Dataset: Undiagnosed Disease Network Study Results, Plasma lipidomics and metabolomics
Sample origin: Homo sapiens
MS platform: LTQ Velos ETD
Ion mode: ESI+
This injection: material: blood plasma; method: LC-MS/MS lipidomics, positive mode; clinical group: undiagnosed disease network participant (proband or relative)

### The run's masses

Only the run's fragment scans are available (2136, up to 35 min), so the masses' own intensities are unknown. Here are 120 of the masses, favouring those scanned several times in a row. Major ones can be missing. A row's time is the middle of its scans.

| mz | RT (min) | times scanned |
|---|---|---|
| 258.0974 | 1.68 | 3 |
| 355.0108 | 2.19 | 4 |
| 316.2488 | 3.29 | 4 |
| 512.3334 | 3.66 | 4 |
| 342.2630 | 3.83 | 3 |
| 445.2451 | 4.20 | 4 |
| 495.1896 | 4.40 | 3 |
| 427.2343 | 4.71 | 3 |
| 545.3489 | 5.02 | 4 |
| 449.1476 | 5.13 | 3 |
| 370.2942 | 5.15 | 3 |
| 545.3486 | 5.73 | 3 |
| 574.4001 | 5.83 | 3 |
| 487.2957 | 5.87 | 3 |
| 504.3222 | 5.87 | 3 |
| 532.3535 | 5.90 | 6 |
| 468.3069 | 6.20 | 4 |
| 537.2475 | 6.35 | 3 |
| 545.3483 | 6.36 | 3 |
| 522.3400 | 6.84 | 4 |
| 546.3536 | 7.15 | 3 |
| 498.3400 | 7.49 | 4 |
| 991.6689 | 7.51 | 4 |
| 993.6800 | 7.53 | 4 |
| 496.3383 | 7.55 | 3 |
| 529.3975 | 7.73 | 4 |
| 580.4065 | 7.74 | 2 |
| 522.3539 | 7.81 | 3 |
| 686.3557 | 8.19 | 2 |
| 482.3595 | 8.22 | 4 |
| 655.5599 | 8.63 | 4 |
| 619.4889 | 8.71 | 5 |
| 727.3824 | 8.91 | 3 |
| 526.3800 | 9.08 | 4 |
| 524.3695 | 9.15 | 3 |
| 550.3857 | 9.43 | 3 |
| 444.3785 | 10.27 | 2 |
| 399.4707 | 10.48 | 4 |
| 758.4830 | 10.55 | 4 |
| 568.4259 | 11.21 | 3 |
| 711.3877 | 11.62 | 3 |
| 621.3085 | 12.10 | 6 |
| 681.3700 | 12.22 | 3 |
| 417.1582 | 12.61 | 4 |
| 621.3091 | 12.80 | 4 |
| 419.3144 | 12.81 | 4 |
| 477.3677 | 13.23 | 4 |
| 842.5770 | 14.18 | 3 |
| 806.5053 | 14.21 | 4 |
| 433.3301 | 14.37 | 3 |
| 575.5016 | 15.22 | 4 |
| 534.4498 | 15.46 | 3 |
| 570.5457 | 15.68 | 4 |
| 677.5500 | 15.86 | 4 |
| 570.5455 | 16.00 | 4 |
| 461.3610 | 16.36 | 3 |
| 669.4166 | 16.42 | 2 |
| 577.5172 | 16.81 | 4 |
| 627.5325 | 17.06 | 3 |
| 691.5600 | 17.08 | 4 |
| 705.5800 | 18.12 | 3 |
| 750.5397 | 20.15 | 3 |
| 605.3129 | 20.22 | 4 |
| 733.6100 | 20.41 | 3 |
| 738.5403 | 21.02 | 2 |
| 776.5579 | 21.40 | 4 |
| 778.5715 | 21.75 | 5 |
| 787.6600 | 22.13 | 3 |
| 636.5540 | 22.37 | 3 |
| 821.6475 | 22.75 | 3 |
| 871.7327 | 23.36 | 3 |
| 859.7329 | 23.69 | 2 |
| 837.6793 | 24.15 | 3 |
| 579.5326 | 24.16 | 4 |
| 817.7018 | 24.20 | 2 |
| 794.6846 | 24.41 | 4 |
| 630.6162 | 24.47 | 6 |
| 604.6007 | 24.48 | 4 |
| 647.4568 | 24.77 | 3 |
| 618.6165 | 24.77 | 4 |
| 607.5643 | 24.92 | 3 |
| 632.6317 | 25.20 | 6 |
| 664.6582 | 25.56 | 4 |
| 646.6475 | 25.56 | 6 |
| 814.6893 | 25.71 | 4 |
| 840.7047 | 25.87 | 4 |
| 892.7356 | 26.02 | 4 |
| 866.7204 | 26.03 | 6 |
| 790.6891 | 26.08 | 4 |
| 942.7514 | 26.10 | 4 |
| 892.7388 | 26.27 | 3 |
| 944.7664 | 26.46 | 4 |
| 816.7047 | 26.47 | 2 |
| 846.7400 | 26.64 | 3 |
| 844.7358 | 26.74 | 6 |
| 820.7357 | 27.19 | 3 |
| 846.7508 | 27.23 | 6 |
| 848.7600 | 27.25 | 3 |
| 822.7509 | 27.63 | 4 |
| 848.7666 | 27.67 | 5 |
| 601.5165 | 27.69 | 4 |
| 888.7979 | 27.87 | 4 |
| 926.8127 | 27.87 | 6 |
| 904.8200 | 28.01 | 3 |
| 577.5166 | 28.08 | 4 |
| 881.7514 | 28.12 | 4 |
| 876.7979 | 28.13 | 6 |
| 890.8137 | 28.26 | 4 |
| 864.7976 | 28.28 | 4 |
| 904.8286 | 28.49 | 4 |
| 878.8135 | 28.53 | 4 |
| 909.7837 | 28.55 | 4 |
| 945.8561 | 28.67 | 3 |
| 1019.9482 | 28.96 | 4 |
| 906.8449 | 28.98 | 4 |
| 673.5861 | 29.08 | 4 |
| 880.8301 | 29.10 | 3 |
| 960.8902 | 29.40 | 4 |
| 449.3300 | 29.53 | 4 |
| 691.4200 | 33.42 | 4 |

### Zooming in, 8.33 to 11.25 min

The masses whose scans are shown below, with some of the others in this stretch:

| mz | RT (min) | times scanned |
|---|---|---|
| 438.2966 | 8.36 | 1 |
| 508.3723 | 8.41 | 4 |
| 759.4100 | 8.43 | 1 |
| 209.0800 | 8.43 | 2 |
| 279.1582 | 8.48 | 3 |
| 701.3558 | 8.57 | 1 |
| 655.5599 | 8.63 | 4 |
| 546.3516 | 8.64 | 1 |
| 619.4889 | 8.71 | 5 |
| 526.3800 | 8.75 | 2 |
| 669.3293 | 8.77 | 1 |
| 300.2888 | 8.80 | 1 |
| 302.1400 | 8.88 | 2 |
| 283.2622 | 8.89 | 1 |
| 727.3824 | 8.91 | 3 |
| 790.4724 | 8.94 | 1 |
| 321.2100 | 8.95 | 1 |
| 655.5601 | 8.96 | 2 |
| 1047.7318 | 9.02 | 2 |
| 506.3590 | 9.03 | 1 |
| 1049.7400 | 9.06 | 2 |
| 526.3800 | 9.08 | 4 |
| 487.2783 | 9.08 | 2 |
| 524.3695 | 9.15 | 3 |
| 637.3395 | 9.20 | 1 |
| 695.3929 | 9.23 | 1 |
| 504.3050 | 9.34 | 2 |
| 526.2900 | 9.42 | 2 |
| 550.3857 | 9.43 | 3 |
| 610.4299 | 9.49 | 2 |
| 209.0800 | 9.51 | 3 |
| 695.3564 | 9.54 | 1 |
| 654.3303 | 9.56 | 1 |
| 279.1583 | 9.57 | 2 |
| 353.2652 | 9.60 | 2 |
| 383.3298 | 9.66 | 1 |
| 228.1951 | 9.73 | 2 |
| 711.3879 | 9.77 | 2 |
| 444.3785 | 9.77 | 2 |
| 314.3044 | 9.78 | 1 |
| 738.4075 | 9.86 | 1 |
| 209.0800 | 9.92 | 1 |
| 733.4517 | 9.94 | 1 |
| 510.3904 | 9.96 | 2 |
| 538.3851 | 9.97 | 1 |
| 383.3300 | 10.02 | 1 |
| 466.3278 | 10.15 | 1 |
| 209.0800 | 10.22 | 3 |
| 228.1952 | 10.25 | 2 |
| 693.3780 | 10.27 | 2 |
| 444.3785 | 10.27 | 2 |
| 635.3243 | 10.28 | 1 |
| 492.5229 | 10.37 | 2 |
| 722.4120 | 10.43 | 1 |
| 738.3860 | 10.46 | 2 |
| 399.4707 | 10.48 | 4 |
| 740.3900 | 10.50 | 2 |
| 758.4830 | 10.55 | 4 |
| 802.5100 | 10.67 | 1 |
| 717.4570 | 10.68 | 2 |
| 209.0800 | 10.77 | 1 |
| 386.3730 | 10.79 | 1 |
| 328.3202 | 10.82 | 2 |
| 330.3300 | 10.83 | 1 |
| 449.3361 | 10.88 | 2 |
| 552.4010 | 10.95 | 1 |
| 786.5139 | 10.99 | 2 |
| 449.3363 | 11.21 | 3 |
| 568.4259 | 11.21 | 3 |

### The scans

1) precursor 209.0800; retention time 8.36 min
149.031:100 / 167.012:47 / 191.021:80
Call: Likely calcium adduct ion: CaC5H17N2O4+.

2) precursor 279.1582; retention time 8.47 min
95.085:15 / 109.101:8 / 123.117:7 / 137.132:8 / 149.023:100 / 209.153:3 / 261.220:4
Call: C16H23O4+; most likely C16H22O4 as [M+H]+. No structure assigned. Likely class: Benzene and substituted derivatives.
Peak assignments:
  95.085 C7H11+
  109.101 C8H13+
  123.117 C9H15+
  137.132 C10H17+
  149.023 C8H5O3+

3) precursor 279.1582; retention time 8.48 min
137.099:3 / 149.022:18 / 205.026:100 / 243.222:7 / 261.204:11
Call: Composition C16H23O4+; not identified further. A better scan would help confirm this. Much of the strong signal is not assigned to this ion.

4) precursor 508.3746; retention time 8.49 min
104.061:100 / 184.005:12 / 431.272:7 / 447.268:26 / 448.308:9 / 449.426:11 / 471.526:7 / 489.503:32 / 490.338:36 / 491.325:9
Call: Tentative composition C26H55NO6P+. A better scan would help confirm this.

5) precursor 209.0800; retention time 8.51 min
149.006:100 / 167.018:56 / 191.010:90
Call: Tentative composition C11H13O4+. A better scan would help confirm this. Much of the strong signal is not assigned to this ion.

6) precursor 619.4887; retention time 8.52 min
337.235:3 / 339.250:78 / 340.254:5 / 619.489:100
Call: Tentative composition C36H68NaO6+.
Peak assignments:
  339.250 C18H36NaO4+
  619.489 C36H68NaO6+ precursor

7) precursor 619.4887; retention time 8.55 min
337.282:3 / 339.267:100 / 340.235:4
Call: Tentative composition C36H68NaO6+. A better scan would help confirm this.
Peak assignments:
  339.267 C24H35O+

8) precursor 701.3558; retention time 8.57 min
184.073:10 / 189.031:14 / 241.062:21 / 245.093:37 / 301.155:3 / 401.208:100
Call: Tentative composition C35H59O10P2+.
Peak assignments:
  189.031 C7H10O4P+
  241.062 C11H14O4P+
  245.093 C11H18O4P+
  401.208 C20H34O6P+

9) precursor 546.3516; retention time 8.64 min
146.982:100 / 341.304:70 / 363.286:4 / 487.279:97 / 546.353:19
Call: Likely the lipid LPC 18:0 (C26H54NO7P, [M+Na]+).
Peak assignments:
  146.982 C2H5NaO4P+
  341.304 C21H41O3+
  487.279 C23H45NaO7P+ (loss of C3H9N)
  546.353 C26H54NNaO7P+ precursor

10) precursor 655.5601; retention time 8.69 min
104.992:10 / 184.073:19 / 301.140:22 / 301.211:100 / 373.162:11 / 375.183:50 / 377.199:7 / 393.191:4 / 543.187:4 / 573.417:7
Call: Tentative composition C38H75N2O6+. A better scan would help confirm this.
Peak assignments:
  301.211 C15H29N2O4+

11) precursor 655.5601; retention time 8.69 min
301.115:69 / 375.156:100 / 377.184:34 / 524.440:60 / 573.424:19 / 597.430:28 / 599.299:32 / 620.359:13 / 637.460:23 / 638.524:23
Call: Tentative composition C38H75N2O6+. A better scan would help confirm this.

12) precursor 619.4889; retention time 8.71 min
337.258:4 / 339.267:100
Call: Tentative composition C36H68NaO6+. A better scan would help confirm this.
Peak assignments:
  337.258 C17H37O6+

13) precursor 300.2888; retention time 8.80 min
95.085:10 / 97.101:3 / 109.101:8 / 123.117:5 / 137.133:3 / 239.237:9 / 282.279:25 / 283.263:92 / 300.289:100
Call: Likely Palmitoylethanolamide, CCCCCCCCCCCCCCCC(=O)NCCO or a close isomer (C18H37NO2, [M+H]+). Likely class: Organonitrogen compounds.
Peak assignments:
  95.085 C7H11+
  109.101 C8H13+
  123.117 C9H15+
  239.237 C16H31O+ (loss of C2H7NO)
  282.279 C18H36NO+ (loss of H2O)
  283.263 C18H35O2+ (loss of NH3)
  300.289 C18H38NO2+ precursor

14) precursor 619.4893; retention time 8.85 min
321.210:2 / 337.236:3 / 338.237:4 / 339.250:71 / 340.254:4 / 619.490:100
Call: Tentative composition C36H68NaO6+.
Peak assignments:
  339.250 C18H36NaO4+
  619.490 C36H68NaO6+ precursor

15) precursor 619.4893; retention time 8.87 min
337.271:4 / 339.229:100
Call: Tentative composition C36H68NaO6+. A better scan would help confirm this.
Peak assignments:
  337.271 C19H38NaO3+

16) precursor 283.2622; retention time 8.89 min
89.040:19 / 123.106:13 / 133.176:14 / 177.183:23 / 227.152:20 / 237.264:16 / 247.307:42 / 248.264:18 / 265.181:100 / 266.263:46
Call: Tentative composition C18H35O2+. This ion alone may not settle the call.

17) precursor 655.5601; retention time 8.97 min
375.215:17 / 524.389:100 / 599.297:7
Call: Tentative composition C38H75N2O6+. A better scan would help confirm this. Much of the strong signal is not assigned to this ion.

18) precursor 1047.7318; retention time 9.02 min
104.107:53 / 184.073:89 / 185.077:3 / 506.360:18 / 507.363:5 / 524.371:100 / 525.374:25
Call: Composition C52H109N2O14P2+; not identified further. Likely class: Glycerophospholipids.
Peak assignments:
  104.107 C5H14NO+
  184.073 C5H15NO4P+

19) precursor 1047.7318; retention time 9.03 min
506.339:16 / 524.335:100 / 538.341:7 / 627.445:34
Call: Composition C52H109N2O14P2+; not identified further. A better scan would help confirm this. Much of the strong signal is not assigned to this ion.

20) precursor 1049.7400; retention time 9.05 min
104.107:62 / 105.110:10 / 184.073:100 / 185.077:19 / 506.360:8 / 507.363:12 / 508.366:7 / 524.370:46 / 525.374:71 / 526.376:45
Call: Tentative composition C52H109N2O14P2+. The selected precursor is its M+2 isotope peak.

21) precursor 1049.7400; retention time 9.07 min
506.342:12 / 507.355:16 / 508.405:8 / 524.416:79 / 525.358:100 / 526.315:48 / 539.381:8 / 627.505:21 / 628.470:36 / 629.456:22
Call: Tentative composition C52H109N2O14P2+. The selected precursor is its M+2 isotope peak.

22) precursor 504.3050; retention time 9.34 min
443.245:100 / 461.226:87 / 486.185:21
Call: Tentative composition C23H48NNaO7P+. A better scan would help confirm this. Much of the strong signal is not assigned to this ion.

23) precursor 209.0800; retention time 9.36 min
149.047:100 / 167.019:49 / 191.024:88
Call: Tentative composition C11H13O4+. A better scan would help confirm this. Much of the strong signal is not assigned to this ion.

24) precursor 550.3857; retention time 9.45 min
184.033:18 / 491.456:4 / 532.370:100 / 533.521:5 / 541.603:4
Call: Composition C28H57NO7P+; not identified further. A better scan would help confirm this.

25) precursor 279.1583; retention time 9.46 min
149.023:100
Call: [M+H]+ of C16H22O4; a weak lead is Dibutyl phthalate, CCCCOC(=O)c1ccccc1C(=O)OCCCC or something close to it. Likely class: Benzene and substituted derivatives.
Peak assignments:
  149.023 C8H5O3+

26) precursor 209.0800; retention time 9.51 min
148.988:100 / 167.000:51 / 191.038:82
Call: Tentative composition C11H13O4+. Much of the strong signal is not assigned to this ion.

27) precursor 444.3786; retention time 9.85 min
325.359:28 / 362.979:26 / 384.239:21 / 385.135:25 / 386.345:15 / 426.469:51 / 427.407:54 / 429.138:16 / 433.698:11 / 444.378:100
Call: Tentative composition C24H50N3O4+. A better scan would help confirm this. Much of the strong signal is not assigned to this ion.

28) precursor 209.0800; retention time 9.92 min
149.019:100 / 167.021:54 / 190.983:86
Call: Tentative composition C11H13O4+. Much of the strong signal is not assigned to this ion.

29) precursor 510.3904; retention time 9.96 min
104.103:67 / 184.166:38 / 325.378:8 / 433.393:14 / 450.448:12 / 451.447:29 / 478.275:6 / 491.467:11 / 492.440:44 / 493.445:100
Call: Tentative composition C26H57NO6P+. Much of the strong signal is not assigned to this ion.

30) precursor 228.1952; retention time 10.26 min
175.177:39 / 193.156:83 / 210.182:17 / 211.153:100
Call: Composition C13H26NO2+; not identified further. A better scan would help confirm this. Much of the strong signal is not assigned to this ion.

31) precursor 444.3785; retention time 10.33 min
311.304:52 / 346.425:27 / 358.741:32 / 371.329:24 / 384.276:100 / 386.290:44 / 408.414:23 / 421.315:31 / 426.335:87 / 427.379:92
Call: Likely siloxane background ion. A better scan would help confirm this.

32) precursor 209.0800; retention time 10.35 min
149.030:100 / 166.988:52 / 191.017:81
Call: Tentative composition C11H13O4+. Much of the strong signal is not assigned to this ion.

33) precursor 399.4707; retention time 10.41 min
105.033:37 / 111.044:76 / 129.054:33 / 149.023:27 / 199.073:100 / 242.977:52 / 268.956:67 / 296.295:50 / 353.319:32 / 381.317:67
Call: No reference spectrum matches. Formula: undetermined. Fragments with one fitting formula: 111.044 C6H7O2+.

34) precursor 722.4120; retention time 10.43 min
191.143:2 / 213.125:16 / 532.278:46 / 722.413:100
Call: [M+Na]+ of C42H57N3O6; best candidate, uncertain: Antioxidant TH-1790, Cc1cc(C(C)(C)C)c(O)c(C)c1Cn1c(=O)n(Cc2c(C)cc(C(C)(C)C)c(O)c2C)c(=O)n(Cc2c(C)cc(C(C)(C)C)c(O)c2C)c1=O. Likely class: Benzene and substituted derivatives.
Chance of each structure for C42H57N3O6 [M+Na]+:
  0.57 Antioxidant TH-1790, Cc1cc(C(C)(C)C)c(O)c(C)c1Cn1c(=O)n(Cc2c(C)cc(C(C)(C)C)c(O)c2C)c(=O)n(Cc2c(C)cc(C(C)(C)C)c(O)c2C)c1=O
  0.04 CCc1cc(Cn2c(=O)n(Cc3cc(CC)c(O)c(C(C)(C)C)c3)c(=O)n(Cc3cc(CC)c(O)c(C(C)(C)C)c3)c2=O)cc(C(C)(C)C)c1O
  0.04 CC(C)c1cc(Cn2c(=O)n(Cc3cc(C(C)C)c(O)c(C(C)C)c3)c(=O)n(Cc3cc(C(C)C)c(O)c(C(C)C)c3)c2=O)cc(C(C)C)c1O
  0.35 something else
Peak assignments:
  213.125 C13H18NaO+
  722.413 C42H57N3NaO6+ precursor

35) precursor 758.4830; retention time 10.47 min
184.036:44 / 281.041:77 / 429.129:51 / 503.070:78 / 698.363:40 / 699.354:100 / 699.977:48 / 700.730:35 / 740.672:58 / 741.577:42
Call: Tentative composition C44H64N5O6+. This ion alone may not settle the call.

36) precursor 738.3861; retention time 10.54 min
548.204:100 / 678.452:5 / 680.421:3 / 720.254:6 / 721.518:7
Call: Comes out with scan 34, and together they fit one molecule, C42H57N3O6, as [M+Na]+ there and [M+K]+ here. [M+K]+ of C42H57N3O6; best candidate, uncertain: Antioxidant TH-1790, Cc1cc(C(C)(C)C)c(O)c(C)c1Cn1c(=O)n(Cc2c(C)cc(C(C)(C)C)c(O)c2C)c(=O)n(Cc2c(C)cc(C(C)(C)C)c(O)c2C)c1=O. This ion alone may not settle the call.
Peak assignments:
  548.204 C32H33KN2O4+•

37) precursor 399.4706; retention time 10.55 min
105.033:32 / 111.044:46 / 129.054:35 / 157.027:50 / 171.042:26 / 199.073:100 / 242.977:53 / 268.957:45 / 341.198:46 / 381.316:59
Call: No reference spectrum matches. Formula: undetermined. Fragments with one fitting formula: 129.054 C6H9O3+, 111.044 C6H7O2+.

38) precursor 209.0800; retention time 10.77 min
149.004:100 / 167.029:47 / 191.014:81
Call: Tentative composition C11H13O4+. A better scan would help confirm this. Much of the strong signal is not assigned to this ion.

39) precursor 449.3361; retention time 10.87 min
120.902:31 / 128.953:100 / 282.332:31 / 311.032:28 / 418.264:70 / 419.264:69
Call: Tentative composition C26H45N2O4+. A better scan would help confirm this.

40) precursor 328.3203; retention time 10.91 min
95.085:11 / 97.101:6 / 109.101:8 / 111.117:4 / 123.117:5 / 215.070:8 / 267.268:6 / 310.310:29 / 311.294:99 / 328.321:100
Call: Likely NAE 18:0, CCCCCCCCCCCCCCCCCC(=O)NCCO or a close isomer (C20H41NO2, [M+H]+). Likely class: Organonitrogen compounds.
Peak assignments:
  95.085 C7H11+
  97.101 C7H13+
  109.101 C8H13+
  111.117 C8H15+
  123.117 C9H15+
  267.268 C18H35O+ (loss of C2H7NO)
  310.310 C20H40NO+ (loss of H2O)
  311.294 C20H39O2+ (loss of NH3)
  328.321 C20H42NO2+ precursor

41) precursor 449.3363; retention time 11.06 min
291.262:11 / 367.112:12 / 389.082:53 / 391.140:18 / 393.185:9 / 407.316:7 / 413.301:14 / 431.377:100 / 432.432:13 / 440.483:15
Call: Tentative composition C26H45N2O4+. A better scan would help confirm this. Much of the strong signal is not assigned to this ion.

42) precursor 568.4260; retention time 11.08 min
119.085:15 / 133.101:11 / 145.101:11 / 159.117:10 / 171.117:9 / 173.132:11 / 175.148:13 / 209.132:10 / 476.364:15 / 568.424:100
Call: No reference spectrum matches. Candidate ion formulas, none certain: C36H59NO2P+, score 0.32. Fragments with one fitting formula: 173.132 C13H17+, 171.117 C13H15+, 159.117 C12H15+, 145.101 C11H13+, 133.101 C10H13+, 119.085 C9H11+.

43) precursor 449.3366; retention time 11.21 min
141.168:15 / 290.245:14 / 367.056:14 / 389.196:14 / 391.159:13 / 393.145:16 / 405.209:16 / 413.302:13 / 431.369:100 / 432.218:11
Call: Tentative composition C26H45N2O4+. A better scan would help confirm this. Much of the strong signal is not assigned to this ion.

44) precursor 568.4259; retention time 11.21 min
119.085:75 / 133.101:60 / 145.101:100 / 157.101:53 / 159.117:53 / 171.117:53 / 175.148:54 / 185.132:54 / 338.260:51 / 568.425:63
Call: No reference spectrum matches. Candidate ion formulas, none certain: C36H59NO2P+, score 0.14. Fragments with one fitting formula: 171.117 C13H15+, 159.117 C12H15+, 157.101 C12H13+, 145.101 C11H13+, 133.101 C10H13+, 119.085 C9H11+.

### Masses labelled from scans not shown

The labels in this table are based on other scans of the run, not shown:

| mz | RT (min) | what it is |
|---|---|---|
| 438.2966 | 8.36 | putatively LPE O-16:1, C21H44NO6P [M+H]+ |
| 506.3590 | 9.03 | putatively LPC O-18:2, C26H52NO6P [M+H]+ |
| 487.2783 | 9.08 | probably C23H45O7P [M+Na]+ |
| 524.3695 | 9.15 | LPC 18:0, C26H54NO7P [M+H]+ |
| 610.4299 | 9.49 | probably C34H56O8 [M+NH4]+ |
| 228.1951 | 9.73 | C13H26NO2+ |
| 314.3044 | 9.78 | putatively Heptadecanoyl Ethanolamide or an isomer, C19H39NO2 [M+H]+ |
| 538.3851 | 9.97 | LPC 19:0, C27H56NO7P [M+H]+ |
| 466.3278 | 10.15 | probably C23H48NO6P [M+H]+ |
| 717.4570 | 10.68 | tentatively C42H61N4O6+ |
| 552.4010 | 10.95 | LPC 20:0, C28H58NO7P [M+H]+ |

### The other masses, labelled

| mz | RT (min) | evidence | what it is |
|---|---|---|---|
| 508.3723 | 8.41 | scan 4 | tentatively C26H55NO6P+ |
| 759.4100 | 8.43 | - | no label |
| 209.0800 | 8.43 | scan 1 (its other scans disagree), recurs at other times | probably a calcium adduct ion (perhaps background, or a peak's tail) |
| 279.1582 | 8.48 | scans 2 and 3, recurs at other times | probably C16H22O4 [M+H]+ (perhaps background, or a peak's tail) |
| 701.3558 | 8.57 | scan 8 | tentatively C35H59O10P2+ |
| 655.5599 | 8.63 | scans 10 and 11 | tentatively C38H75N2O6+ |
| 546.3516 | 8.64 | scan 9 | likely LPC 18:0, C26H54NO7P [M+Na]+ |
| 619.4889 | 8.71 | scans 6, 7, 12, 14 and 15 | tentatively C36H68NaO6+ |
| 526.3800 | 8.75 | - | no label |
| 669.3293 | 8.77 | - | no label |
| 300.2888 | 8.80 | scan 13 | likely Palmitoylethanolamide or an isomer, C18H37NO2 [M+H]+ |
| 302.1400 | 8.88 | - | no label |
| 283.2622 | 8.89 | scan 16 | tentatively C18H35O2+ |
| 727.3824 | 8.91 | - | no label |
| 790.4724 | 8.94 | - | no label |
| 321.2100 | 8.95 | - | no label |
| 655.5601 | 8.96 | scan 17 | tentatively C38H75N2O6+ (the spectrum may be mixed) |
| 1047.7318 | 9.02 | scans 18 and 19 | C52H109N2O14P2+ |
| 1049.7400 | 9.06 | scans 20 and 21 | perhaps an isotope peak of C52H109N2O14P2+ |
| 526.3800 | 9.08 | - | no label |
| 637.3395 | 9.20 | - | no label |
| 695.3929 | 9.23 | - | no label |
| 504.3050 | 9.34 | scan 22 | tentatively C23H48NNaO7P+ (the spectrum may be mixed) |
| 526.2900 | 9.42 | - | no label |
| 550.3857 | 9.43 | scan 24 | probably C28H57NO7P+ |
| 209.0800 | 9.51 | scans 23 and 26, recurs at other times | tentatively C11H13O4+ (the spectrum may be mixed) (perhaps background, or a peak's tail) |
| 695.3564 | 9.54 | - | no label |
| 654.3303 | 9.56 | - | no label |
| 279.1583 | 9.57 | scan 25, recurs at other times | tentatively Dibutyl phthalate or an isomer, C16H22O4 [M+H]+, usually a lab contaminant (perhaps background, or a peak's tail) |
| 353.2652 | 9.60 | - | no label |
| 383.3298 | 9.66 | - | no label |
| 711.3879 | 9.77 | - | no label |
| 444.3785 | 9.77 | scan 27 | tentatively C24H50N3O4+ (the spectrum may be mixed) |
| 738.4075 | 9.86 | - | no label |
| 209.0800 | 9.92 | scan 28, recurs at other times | tentatively C11H13O4+ (the spectrum may be mixed) (perhaps background, or a peak's tail) |
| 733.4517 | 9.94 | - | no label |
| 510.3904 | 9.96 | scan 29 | tentatively C26H57NO6P+ (the spectrum may be mixed) |
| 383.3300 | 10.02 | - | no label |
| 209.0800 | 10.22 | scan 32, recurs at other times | tentatively C11H13O4+ (the spectrum may be mixed) (perhaps background, or a peak's tail) |
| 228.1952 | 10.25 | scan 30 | probably C13H26NO2+ (the spectrum may be mixed) |
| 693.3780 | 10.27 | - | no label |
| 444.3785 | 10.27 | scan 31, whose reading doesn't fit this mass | no label |
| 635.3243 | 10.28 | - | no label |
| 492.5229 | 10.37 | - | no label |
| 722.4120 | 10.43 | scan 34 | tentatively Antioxidant TH-1790, C42H57N3O6 [M+Na]+, usually a lab contaminant |
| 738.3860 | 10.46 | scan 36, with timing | probably [M+K]+ of the molecule that gives 722.4120 (tentatively Antioxidant TH-1790), usually a lab contaminant |
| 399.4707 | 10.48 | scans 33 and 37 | no label |
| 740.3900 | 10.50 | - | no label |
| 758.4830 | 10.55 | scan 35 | tentatively C44H64N5O6+ |
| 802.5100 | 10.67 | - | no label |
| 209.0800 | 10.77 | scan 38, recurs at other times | tentatively C11H13O4+ (the spectrum may be mixed) (perhaps background, or a peak's tail) |
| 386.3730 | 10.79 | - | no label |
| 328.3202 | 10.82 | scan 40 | likely NAE 18:0 or an isomer, C20H41NO2 [M+H]+ |
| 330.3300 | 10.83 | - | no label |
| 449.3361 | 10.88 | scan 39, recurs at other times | tentatively C26H45N2O4+ (perhaps background, or a peak's tail) |
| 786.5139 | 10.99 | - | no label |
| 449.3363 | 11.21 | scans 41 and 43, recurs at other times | tentatively C26H45N2O4+ (the spectrum may be mixed) (perhaps background, or a peak's tail) |
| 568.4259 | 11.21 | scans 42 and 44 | no label |

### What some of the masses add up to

- At 10.43 min, 2 masses probably come from one molecule, tentatively Antioxidant TH-1790 (C42H57N3O6), usually a lab contaminant: 722.4120 [M+Na]+ and 738.3860 [M+K]+.